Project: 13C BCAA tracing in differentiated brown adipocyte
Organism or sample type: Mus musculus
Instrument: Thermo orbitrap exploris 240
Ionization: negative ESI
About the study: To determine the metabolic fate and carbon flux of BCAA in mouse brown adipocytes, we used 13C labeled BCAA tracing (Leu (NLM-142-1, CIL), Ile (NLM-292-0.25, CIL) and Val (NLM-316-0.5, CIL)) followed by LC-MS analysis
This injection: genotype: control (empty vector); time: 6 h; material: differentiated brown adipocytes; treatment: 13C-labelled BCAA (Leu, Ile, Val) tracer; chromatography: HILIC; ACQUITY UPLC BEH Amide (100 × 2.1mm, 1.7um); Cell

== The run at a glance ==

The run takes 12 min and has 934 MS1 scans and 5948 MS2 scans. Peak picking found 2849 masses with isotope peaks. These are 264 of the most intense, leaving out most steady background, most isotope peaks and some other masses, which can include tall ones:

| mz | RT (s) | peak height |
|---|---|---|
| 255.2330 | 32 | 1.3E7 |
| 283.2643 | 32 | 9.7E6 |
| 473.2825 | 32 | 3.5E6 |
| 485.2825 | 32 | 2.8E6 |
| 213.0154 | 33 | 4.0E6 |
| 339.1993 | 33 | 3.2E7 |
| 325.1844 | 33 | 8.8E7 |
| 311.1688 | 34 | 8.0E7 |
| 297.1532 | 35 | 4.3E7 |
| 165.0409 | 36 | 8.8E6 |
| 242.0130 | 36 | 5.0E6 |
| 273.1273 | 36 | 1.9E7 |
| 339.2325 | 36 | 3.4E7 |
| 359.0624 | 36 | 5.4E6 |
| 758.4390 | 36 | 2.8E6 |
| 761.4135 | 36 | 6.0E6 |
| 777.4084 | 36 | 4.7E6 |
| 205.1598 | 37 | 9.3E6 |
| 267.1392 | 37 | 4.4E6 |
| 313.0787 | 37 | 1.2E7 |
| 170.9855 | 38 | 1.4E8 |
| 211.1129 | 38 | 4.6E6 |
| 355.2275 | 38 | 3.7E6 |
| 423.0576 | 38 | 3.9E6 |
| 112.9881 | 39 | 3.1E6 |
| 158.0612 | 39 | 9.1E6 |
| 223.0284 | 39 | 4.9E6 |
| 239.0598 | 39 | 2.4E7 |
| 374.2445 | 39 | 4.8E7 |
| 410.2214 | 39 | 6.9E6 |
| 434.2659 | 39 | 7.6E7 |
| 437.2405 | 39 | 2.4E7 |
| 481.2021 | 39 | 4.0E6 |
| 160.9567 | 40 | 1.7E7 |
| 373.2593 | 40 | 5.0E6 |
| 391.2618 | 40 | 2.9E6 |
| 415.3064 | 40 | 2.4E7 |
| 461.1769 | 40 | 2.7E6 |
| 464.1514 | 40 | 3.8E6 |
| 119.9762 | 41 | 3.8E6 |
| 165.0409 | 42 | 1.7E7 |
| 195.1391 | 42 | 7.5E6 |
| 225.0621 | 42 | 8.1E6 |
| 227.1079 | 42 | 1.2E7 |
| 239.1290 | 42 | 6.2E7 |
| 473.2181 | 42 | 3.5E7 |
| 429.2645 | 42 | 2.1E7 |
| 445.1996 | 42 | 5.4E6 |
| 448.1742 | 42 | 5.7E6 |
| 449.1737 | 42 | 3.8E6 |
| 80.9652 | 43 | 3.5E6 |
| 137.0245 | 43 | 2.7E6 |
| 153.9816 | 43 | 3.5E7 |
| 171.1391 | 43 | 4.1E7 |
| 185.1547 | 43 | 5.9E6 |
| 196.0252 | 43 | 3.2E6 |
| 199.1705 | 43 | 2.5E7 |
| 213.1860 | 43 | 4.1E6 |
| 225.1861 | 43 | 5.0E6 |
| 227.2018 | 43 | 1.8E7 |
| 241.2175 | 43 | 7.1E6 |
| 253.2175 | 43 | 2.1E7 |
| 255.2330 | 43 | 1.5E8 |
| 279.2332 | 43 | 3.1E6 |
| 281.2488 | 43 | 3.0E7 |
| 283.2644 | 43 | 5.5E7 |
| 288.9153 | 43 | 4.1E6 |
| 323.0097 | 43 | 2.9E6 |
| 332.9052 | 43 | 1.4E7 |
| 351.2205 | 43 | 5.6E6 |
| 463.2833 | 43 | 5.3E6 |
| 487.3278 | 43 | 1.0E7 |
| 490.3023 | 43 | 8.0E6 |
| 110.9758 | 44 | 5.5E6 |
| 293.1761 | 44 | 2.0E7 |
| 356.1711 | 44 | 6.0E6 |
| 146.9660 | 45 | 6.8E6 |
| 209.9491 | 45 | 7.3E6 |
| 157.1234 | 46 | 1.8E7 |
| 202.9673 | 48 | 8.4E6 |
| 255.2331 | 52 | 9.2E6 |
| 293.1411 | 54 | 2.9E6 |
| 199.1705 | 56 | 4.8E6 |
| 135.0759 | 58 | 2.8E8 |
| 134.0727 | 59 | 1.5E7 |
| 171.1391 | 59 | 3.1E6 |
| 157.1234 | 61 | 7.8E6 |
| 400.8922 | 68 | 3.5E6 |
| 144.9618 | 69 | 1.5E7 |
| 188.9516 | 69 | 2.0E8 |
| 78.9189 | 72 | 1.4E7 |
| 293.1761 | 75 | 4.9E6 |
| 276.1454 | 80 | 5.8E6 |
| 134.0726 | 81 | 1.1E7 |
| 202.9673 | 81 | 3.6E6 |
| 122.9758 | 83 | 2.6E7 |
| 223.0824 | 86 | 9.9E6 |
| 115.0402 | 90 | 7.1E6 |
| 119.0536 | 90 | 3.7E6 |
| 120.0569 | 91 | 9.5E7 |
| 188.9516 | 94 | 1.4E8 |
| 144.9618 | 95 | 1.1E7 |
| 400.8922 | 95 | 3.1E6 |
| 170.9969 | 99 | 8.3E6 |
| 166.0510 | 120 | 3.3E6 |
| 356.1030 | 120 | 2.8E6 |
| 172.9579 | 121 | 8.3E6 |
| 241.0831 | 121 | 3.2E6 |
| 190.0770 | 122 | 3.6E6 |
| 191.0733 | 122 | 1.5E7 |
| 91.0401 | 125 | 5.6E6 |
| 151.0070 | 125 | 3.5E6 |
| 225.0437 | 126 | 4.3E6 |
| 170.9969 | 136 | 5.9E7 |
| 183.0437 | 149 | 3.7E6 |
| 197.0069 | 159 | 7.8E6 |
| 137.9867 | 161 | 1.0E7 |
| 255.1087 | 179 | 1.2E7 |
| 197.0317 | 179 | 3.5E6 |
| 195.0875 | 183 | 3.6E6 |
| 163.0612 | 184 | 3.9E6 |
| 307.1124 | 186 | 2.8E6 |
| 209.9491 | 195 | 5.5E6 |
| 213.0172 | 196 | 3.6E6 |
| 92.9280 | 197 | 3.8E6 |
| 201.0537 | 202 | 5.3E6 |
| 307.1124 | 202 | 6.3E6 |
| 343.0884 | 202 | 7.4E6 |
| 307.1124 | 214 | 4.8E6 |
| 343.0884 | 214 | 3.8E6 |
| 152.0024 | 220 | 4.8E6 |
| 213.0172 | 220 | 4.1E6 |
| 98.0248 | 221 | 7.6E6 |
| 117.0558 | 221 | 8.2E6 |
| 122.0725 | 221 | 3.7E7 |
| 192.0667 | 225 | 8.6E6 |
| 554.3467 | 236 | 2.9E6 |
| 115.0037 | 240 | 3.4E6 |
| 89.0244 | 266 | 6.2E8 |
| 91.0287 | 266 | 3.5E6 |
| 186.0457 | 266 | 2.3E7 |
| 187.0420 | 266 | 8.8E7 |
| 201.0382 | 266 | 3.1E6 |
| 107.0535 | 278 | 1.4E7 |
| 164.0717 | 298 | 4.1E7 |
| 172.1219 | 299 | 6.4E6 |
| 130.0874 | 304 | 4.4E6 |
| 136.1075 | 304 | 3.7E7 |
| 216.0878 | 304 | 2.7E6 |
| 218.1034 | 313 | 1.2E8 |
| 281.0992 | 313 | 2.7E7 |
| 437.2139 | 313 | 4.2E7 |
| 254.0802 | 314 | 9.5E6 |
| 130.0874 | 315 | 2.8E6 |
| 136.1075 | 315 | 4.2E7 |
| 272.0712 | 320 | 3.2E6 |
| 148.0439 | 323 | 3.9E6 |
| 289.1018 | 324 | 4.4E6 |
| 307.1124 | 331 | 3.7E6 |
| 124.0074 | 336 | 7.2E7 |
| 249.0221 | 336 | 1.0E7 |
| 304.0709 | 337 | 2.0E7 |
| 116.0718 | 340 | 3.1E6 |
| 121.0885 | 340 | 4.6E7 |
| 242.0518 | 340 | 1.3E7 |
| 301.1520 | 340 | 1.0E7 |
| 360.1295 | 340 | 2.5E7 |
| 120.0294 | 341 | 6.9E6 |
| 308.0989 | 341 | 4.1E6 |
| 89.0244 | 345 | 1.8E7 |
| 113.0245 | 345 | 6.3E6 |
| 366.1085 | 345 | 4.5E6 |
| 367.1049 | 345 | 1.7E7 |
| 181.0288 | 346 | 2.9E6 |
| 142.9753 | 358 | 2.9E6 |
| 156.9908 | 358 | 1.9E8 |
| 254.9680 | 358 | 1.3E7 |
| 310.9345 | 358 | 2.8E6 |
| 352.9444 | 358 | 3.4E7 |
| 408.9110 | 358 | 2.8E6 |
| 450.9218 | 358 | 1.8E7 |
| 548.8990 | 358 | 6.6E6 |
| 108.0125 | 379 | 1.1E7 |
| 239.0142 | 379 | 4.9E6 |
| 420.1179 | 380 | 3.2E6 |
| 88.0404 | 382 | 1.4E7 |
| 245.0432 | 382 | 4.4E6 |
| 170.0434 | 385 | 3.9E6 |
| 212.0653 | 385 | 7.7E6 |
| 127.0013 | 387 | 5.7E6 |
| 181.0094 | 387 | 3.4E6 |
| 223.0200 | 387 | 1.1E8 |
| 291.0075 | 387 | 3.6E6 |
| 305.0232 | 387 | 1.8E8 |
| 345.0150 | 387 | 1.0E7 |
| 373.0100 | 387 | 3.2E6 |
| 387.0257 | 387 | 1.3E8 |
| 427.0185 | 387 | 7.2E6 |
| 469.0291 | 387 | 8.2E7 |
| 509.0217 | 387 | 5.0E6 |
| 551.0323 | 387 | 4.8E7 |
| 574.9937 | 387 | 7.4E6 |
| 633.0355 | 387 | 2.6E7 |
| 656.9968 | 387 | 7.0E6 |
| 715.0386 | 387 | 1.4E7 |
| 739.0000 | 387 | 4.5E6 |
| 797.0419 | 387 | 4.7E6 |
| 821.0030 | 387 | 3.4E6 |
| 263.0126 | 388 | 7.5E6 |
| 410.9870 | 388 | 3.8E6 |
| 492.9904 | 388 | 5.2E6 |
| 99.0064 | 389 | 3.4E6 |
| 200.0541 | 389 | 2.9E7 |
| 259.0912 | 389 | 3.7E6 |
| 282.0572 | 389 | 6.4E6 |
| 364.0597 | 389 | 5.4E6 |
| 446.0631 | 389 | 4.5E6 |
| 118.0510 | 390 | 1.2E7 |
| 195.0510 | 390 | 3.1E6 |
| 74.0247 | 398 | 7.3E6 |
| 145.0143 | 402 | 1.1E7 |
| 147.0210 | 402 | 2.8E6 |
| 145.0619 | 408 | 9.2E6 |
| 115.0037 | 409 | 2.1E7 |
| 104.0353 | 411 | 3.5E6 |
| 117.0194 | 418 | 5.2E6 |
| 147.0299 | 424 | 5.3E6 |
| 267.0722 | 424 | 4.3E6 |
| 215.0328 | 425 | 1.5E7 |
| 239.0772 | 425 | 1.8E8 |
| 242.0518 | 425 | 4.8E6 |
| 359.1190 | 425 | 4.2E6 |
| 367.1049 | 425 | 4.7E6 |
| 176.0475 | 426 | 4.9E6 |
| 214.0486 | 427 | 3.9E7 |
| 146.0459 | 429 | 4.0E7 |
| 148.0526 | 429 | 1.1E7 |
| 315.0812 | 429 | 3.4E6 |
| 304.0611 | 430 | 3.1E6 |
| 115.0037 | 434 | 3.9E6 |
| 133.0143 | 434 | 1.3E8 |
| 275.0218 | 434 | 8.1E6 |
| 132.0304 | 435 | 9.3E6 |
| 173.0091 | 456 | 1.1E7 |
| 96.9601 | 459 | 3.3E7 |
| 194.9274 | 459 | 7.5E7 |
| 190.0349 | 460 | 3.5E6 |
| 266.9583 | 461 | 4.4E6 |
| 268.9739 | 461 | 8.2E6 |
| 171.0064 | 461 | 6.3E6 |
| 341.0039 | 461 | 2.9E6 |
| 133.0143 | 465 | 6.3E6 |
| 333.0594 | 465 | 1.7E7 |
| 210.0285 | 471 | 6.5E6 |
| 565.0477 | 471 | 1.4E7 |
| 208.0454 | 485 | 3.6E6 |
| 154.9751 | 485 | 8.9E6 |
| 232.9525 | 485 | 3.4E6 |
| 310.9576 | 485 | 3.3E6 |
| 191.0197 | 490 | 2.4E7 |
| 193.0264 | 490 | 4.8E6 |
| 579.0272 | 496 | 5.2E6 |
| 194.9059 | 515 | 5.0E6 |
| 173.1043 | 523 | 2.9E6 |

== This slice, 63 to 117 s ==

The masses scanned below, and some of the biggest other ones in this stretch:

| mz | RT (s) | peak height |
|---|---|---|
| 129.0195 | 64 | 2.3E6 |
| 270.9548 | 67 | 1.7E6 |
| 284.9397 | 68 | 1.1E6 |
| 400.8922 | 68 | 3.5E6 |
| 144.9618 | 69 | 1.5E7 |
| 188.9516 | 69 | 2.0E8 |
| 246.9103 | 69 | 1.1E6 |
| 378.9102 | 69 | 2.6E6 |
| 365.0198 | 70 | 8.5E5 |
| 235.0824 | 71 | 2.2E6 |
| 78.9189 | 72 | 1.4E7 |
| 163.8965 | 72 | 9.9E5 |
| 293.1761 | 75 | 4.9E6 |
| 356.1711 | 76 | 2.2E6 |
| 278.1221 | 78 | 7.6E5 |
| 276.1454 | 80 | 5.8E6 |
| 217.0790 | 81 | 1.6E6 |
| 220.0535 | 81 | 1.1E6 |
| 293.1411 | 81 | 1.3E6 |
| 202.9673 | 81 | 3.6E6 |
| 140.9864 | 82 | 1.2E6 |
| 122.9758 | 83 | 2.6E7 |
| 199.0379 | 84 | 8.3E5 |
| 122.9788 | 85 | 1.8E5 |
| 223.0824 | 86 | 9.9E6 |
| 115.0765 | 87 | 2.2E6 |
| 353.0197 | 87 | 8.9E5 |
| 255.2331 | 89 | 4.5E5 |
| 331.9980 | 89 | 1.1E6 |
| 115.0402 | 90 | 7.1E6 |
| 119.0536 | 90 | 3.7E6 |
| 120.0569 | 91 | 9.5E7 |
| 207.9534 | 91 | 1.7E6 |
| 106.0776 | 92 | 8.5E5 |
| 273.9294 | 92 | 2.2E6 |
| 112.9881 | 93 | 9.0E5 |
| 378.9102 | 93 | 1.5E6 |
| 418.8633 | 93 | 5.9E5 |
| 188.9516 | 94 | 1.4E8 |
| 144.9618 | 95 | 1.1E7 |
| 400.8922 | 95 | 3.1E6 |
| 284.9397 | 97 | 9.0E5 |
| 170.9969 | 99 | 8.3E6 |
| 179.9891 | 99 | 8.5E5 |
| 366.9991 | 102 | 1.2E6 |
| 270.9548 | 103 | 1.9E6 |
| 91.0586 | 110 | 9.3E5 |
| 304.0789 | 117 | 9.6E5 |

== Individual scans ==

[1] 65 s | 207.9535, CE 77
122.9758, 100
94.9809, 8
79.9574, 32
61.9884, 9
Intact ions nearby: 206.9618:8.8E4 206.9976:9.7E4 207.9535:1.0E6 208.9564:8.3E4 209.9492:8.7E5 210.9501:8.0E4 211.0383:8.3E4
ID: Likely inorganic or metal-containing ion. Confidence 0.80.

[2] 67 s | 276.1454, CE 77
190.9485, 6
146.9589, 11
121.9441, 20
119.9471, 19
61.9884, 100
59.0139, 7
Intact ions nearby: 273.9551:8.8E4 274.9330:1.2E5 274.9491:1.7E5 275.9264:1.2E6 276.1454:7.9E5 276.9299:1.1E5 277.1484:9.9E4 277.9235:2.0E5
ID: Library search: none. Tentative formulas, best first: C12H22NO6- 0.71. Fragments with one fitting formula: 59.0139 C2H3O2-. The spectrum may be mixed.

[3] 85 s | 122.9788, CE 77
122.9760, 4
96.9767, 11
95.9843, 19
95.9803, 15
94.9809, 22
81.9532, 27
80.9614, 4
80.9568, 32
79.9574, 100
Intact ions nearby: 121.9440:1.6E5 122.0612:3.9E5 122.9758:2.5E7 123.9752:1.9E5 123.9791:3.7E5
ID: Likely inorganic or metal-containing ion. Confidence 0.80.

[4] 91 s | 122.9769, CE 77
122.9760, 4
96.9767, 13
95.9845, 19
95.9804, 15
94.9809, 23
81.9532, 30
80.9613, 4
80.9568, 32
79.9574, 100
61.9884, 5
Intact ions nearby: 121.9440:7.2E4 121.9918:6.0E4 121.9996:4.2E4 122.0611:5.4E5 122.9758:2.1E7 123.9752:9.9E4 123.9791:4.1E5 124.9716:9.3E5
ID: Likely inorganic or metal-containing ion. Confidence 0.80.

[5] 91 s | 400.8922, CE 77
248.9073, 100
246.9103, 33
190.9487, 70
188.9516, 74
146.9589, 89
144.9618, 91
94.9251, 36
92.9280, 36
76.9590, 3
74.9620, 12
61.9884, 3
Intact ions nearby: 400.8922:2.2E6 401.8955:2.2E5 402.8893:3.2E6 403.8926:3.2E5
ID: Likely inorganic or metal-containing ion. Confidence 0.80.

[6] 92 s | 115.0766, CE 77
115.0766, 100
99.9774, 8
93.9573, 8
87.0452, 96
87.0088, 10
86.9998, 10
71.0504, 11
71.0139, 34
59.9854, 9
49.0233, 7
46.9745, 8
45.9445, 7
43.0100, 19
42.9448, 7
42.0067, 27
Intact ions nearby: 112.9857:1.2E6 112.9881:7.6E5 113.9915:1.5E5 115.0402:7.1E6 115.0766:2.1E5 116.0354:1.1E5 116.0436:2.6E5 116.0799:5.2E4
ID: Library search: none. Formula: undetermined. Neutral losses: C2H4 to 87.0452. Fragments with one fitting formula: 87.0452 C4H7O2-, 71.0504 C4H7O-, 71.0139 C3H3O2-. The spectrum may be mixed.

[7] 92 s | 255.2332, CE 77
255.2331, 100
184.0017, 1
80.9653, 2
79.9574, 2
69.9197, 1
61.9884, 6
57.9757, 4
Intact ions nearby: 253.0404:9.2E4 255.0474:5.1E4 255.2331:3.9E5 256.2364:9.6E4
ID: Composition C16H31O2-; not identified further.

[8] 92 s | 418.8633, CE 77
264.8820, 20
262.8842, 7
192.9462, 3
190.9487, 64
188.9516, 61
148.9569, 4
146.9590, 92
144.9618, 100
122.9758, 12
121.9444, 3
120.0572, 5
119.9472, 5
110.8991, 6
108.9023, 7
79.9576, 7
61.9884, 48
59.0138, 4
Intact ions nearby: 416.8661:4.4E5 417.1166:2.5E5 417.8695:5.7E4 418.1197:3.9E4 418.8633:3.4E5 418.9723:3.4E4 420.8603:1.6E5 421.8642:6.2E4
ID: Likely inorganic or metal-containing ion. Confidence 0.80.

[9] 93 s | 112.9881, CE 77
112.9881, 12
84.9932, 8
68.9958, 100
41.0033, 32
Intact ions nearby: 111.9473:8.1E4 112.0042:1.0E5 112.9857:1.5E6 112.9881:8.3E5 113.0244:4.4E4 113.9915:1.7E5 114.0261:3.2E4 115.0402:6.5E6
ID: C4HO4-; most likely C4H2O4 as [M-H]-. No structure assigned.

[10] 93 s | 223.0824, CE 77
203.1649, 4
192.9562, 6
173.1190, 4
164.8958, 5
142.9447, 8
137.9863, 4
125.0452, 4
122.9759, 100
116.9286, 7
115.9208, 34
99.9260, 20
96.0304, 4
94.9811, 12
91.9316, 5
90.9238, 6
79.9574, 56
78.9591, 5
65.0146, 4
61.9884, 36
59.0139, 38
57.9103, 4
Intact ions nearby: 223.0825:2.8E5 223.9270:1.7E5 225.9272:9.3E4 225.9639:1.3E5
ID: Composition C8H15O7-; not identified further. A better scan would help confirm this. Much of the strong signal is not assigned to this ion.

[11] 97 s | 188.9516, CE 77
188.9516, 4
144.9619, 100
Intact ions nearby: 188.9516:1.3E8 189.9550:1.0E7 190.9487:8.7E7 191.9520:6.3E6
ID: Composition C7H3Cl2O2-; not identified further. Confidence 1.00.
Peaks:
144.9619 C6H3Cl2- loss of CO2
188.9516 precursor

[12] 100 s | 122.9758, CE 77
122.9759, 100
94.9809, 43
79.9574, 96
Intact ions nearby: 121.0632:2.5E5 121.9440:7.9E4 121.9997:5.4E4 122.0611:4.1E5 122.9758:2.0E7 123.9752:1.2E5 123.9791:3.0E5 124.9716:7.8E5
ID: C2H3O4S-; most likely C2H4O4S as [M-H]-. No structure assigned. Confidence 1.00.
Possible structures for C2H4O4S [M-H]- (probability):
Sulfoacetaldehyde, O=CCS(=O)(=O)O, p=0.48
oxirane-2-sulfonic acid, O=S(=O)(O)C1CO1, p=0.04
none of these, p=0.48
Peaks:
94.9809 CH3O3S- loss of CO
122.9759 precursor

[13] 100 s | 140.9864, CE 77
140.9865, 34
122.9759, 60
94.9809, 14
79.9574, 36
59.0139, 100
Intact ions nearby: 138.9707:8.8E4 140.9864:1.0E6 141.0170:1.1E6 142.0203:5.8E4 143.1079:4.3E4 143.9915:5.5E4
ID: Composition C2H5O5S-; not identified further. Confidence 1.00. Likely class: Organic sulfonic acids and derivatives.
Peaks:
59.0139 C2H3O2- loss of H2O3S
94.9809 CH3O3S- loss of CH2O2
122.9759 C2H3O4S- loss of H2O
140.9865 precursor

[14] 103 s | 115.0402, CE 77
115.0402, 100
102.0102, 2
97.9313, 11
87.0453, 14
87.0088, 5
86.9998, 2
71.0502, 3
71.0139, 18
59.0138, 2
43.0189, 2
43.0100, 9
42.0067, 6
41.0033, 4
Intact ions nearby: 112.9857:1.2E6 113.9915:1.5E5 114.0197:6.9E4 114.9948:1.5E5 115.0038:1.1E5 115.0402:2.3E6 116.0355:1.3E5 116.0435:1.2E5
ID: Composition C5H7O3-; not identified further. Confidence 1.00.
Peaks:
41.0033 C2HO- loss of C3H6O2
43.0189 C2H3O- loss of C3H4O2
59.0138 C2H3O2- loss of C3H4O
71.0139 C3H3O2- loss of C2H4O
71.0502 C4H7O- loss of CO2
87.0088 C3H3O3- loss of C2H4
87.0453 C4H7O2- loss of CO
115.0402 precursor

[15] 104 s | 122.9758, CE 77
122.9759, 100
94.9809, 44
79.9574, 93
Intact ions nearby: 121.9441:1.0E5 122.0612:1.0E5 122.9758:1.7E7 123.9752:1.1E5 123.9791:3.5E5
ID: C2H3O4S-; most likely C2H4O4S as [M-H]-. No structure assigned. Confidence 1.00.
Possible structures for C2H4O4S [M-H]- (probability):
Sulfoacetaldehyde, O=CCS(=O)(=O)O, p=0.48
oxirane-2-sulfonic acid, O=S(=O)(O)C1CO1, p=0.04
none of these, p=0.48
Peaks:
94.9809 CH3O3S- loss of CO
122.9759 precursor

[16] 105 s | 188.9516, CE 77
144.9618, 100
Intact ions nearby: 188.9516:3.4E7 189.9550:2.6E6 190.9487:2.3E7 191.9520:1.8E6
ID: C7H3Cl2O2-; most likely C7H4Cl2O2 as [M-H]-. No structure assigned. Confidence 0.99.
Possible structures for C7H4Cl2O2 [M-H]- (probability):
2,4-Dichlorobenzoic acid, O=C(O)c1ccc(Cl)cc1Cl, p=0.41
3,4-dichlorobenzoic acid, O=C(O)c1ccc(Cl)c(Cl)c1, p=0.14
2,5-dichlorobenzoic acid, O=C(O)c1cc(Cl)ccc1Cl, p=0.14
none of these, p=0.31
Peaks:
144.9618 C6H3Cl2- loss of CO2

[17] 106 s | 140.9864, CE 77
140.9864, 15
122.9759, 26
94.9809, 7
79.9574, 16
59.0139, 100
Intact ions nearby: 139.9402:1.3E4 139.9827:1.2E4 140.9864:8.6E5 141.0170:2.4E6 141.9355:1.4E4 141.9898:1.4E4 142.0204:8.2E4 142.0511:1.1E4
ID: Composition C2H5O5S-; not identified further. Confidence 1.00.
Peaks:
59.0139 C2H3O2- loss of H2O3S
94.9809 CH3O3S- loss of CH2O2
122.9759 C2H3O4S- loss of H2O
140.9864 precursor

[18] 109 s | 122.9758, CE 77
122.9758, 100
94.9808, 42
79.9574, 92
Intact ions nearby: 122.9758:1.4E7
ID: C2H3O4S-; most likely C2H4O4S as [M-H]-. No structure assigned. Confidence 1.00.
Possible structures for C2H4O4S [M-H]- (probability):
Sulfoacetaldehyde, O=CCS(=O)(=O)O, p=0.48
oxirane-2-sulfonic acid, O=S(=O)(O)C1CO1, p=0.04
none of these, p=0.48
Peaks:
94.9808 CH3O3S- loss of CO
122.9758 precursor

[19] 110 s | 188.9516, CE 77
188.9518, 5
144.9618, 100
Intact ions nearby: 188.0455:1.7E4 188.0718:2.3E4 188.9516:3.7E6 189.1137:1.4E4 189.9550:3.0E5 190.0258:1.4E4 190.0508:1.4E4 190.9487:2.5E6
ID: C7H3Cl2O2-; most likely C7H4Cl2O2 as [M-H]-. No structure assigned. Confidence 0.94.
Possible structures for C7H4Cl2O2 [M-H]- (probability):
2,4-Dichlorobenzoic acid, O=C(O)c1ccc(Cl)cc1Cl, p=0.37
3,4-dichlorobenzoic acid, O=C(O)c1ccc(Cl)c(Cl)c1, p=0.16
2,5-dichlorobenzoic acid, O=C(O)c1cc(Cl)ccc1Cl, p=0.13
none of these, p=0.34
Peaks:
144.9618 C6H3Cl2- loss of CO2
188.9518 precursor

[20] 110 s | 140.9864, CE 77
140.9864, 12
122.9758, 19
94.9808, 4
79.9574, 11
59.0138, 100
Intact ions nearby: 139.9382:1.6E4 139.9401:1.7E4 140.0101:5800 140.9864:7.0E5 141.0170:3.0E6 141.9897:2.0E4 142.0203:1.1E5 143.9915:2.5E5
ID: Composition C2H5O5S-; not identified further. Confidence 1.00.
Peaks:
59.0138 C2H3O2- loss of H2O3S
122.9758 C2H3O4S- loss of H2O
140.9864 precursor

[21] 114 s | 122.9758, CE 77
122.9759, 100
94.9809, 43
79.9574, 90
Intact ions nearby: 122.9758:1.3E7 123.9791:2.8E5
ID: C2H3O4S-; most likely C2H4O4S as [M-H]-. No structure assigned. Confidence 1.00.
Possible structures for C2H4O4S [M-H]- (probability):
Sulfoacetaldehyde, O=CCS(=O)(=O)O, p=0.48
oxirane-2-sulfonic acid, O=S(=O)(O)C1CO1, p=0.04
none of these, p=0.48
Peaks:
94.9809 CH3O3S- loss of CO
122.9759 precursor

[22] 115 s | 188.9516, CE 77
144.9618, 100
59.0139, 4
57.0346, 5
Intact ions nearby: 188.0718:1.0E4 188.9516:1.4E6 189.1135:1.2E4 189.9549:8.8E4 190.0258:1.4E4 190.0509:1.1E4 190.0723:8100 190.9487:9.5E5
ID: C7H3Cl2O2-; most likely C7H4Cl2O2 as [M-H]-. No structure assigned. Confidence 0.98.
Possible structures for C7H4Cl2O2 [M-H]- (probability):
2,4-Dichlorobenzoic acid, O=C(O)c1ccc(Cl)cc1Cl, p=0.21
3,4-dichlorobenzoic acid, O=C(O)c1ccc(Cl)c(Cl)c1, p=0.08
2,5-dichlorobenzoic acid, O=C(O)c1cc(Cl)ccc1Cl, p=0.07
2,6-dichlorobenzoic acid, O=C(O)c1c(Cl)cccc1Cl, p=0.05
2,3-dichlorobenzoic acid, O=C(O)c1cccc(Cl)c1Cl, p=0.04
none of these, p=0.55
Peaks:
144.9618 C6H3Cl2- loss of CO2

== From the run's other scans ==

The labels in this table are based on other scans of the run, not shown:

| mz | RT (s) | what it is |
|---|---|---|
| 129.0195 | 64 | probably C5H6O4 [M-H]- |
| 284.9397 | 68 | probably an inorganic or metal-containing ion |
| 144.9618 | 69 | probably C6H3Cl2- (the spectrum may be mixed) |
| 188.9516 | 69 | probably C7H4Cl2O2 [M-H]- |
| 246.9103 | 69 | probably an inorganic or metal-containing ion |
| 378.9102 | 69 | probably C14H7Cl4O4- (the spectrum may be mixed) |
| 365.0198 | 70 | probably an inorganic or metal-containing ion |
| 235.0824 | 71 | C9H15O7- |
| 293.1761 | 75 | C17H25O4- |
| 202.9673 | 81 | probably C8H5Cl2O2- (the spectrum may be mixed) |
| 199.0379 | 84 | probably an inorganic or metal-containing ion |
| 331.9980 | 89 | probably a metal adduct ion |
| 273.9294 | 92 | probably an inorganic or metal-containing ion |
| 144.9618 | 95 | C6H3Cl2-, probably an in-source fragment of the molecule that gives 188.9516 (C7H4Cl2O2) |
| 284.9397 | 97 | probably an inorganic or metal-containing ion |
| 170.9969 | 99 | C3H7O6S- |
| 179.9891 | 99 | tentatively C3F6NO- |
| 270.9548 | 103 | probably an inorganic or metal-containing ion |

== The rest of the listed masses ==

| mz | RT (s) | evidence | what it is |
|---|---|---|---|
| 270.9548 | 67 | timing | probably [M-H+CH3COONa]- of the molecule that gives 188.9516 (C7H4Cl2O2) |
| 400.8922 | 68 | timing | probably [2M+Na-2H]- of the molecule that gives 188.9516 (C7H4Cl2O2) |
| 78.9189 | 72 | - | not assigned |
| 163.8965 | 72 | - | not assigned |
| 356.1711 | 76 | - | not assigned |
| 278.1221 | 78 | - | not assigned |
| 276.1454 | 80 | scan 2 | not assigned |
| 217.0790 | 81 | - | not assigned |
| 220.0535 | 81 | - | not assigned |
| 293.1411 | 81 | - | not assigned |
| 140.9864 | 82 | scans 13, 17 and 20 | C2H5O5S- |
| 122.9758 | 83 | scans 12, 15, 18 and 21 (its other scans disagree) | probably C2H4O4S [M-H]- |
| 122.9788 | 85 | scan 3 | probably an inorganic or metal-containing ion |
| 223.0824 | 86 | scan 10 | probably C8H15O7- (the spectrum may be mixed) |
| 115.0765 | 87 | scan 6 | not assigned |
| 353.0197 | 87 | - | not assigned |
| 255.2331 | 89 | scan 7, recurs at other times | probably C16H31O2- (perhaps background, or a peak's tail) |
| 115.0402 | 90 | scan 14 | C5H7O3- |
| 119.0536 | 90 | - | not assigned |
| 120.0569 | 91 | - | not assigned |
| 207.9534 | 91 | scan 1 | probably an inorganic or metal-containing ion |
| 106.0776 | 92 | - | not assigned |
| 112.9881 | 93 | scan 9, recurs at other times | probably C4H2O4 [M-H]- (perhaps background, or a peak's tail) |
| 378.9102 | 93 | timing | probably [2M-H]- of the molecule that gives 188.9516 (C7H4Cl2O2) |
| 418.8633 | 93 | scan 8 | probably an inorganic or metal-containing ion |
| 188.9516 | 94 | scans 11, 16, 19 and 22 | probably C7H4Cl2O2 [M-H]- |
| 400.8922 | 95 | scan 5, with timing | probably [2M+Na-2H]- of the molecule that gives 188.9516 (C7H4Cl2O2) |
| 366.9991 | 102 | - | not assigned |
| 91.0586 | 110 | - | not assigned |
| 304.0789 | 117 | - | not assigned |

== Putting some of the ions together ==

- At 69 s, 3 masses probably come from one molecule, C7H4Cl2O2: 188.9516 [M-H]-, 270.9548 [M-H+CH3COONa]- and 400.8922 [2M+Na-2H]-.
- At 94 s, 4 masses probably come from one molecule, C7H4Cl2O2: 188.9516 [M-H]-, 378.9102 [2M-H]-, 400.8922 [2M+Na-2H]- and 144.9618 fragment.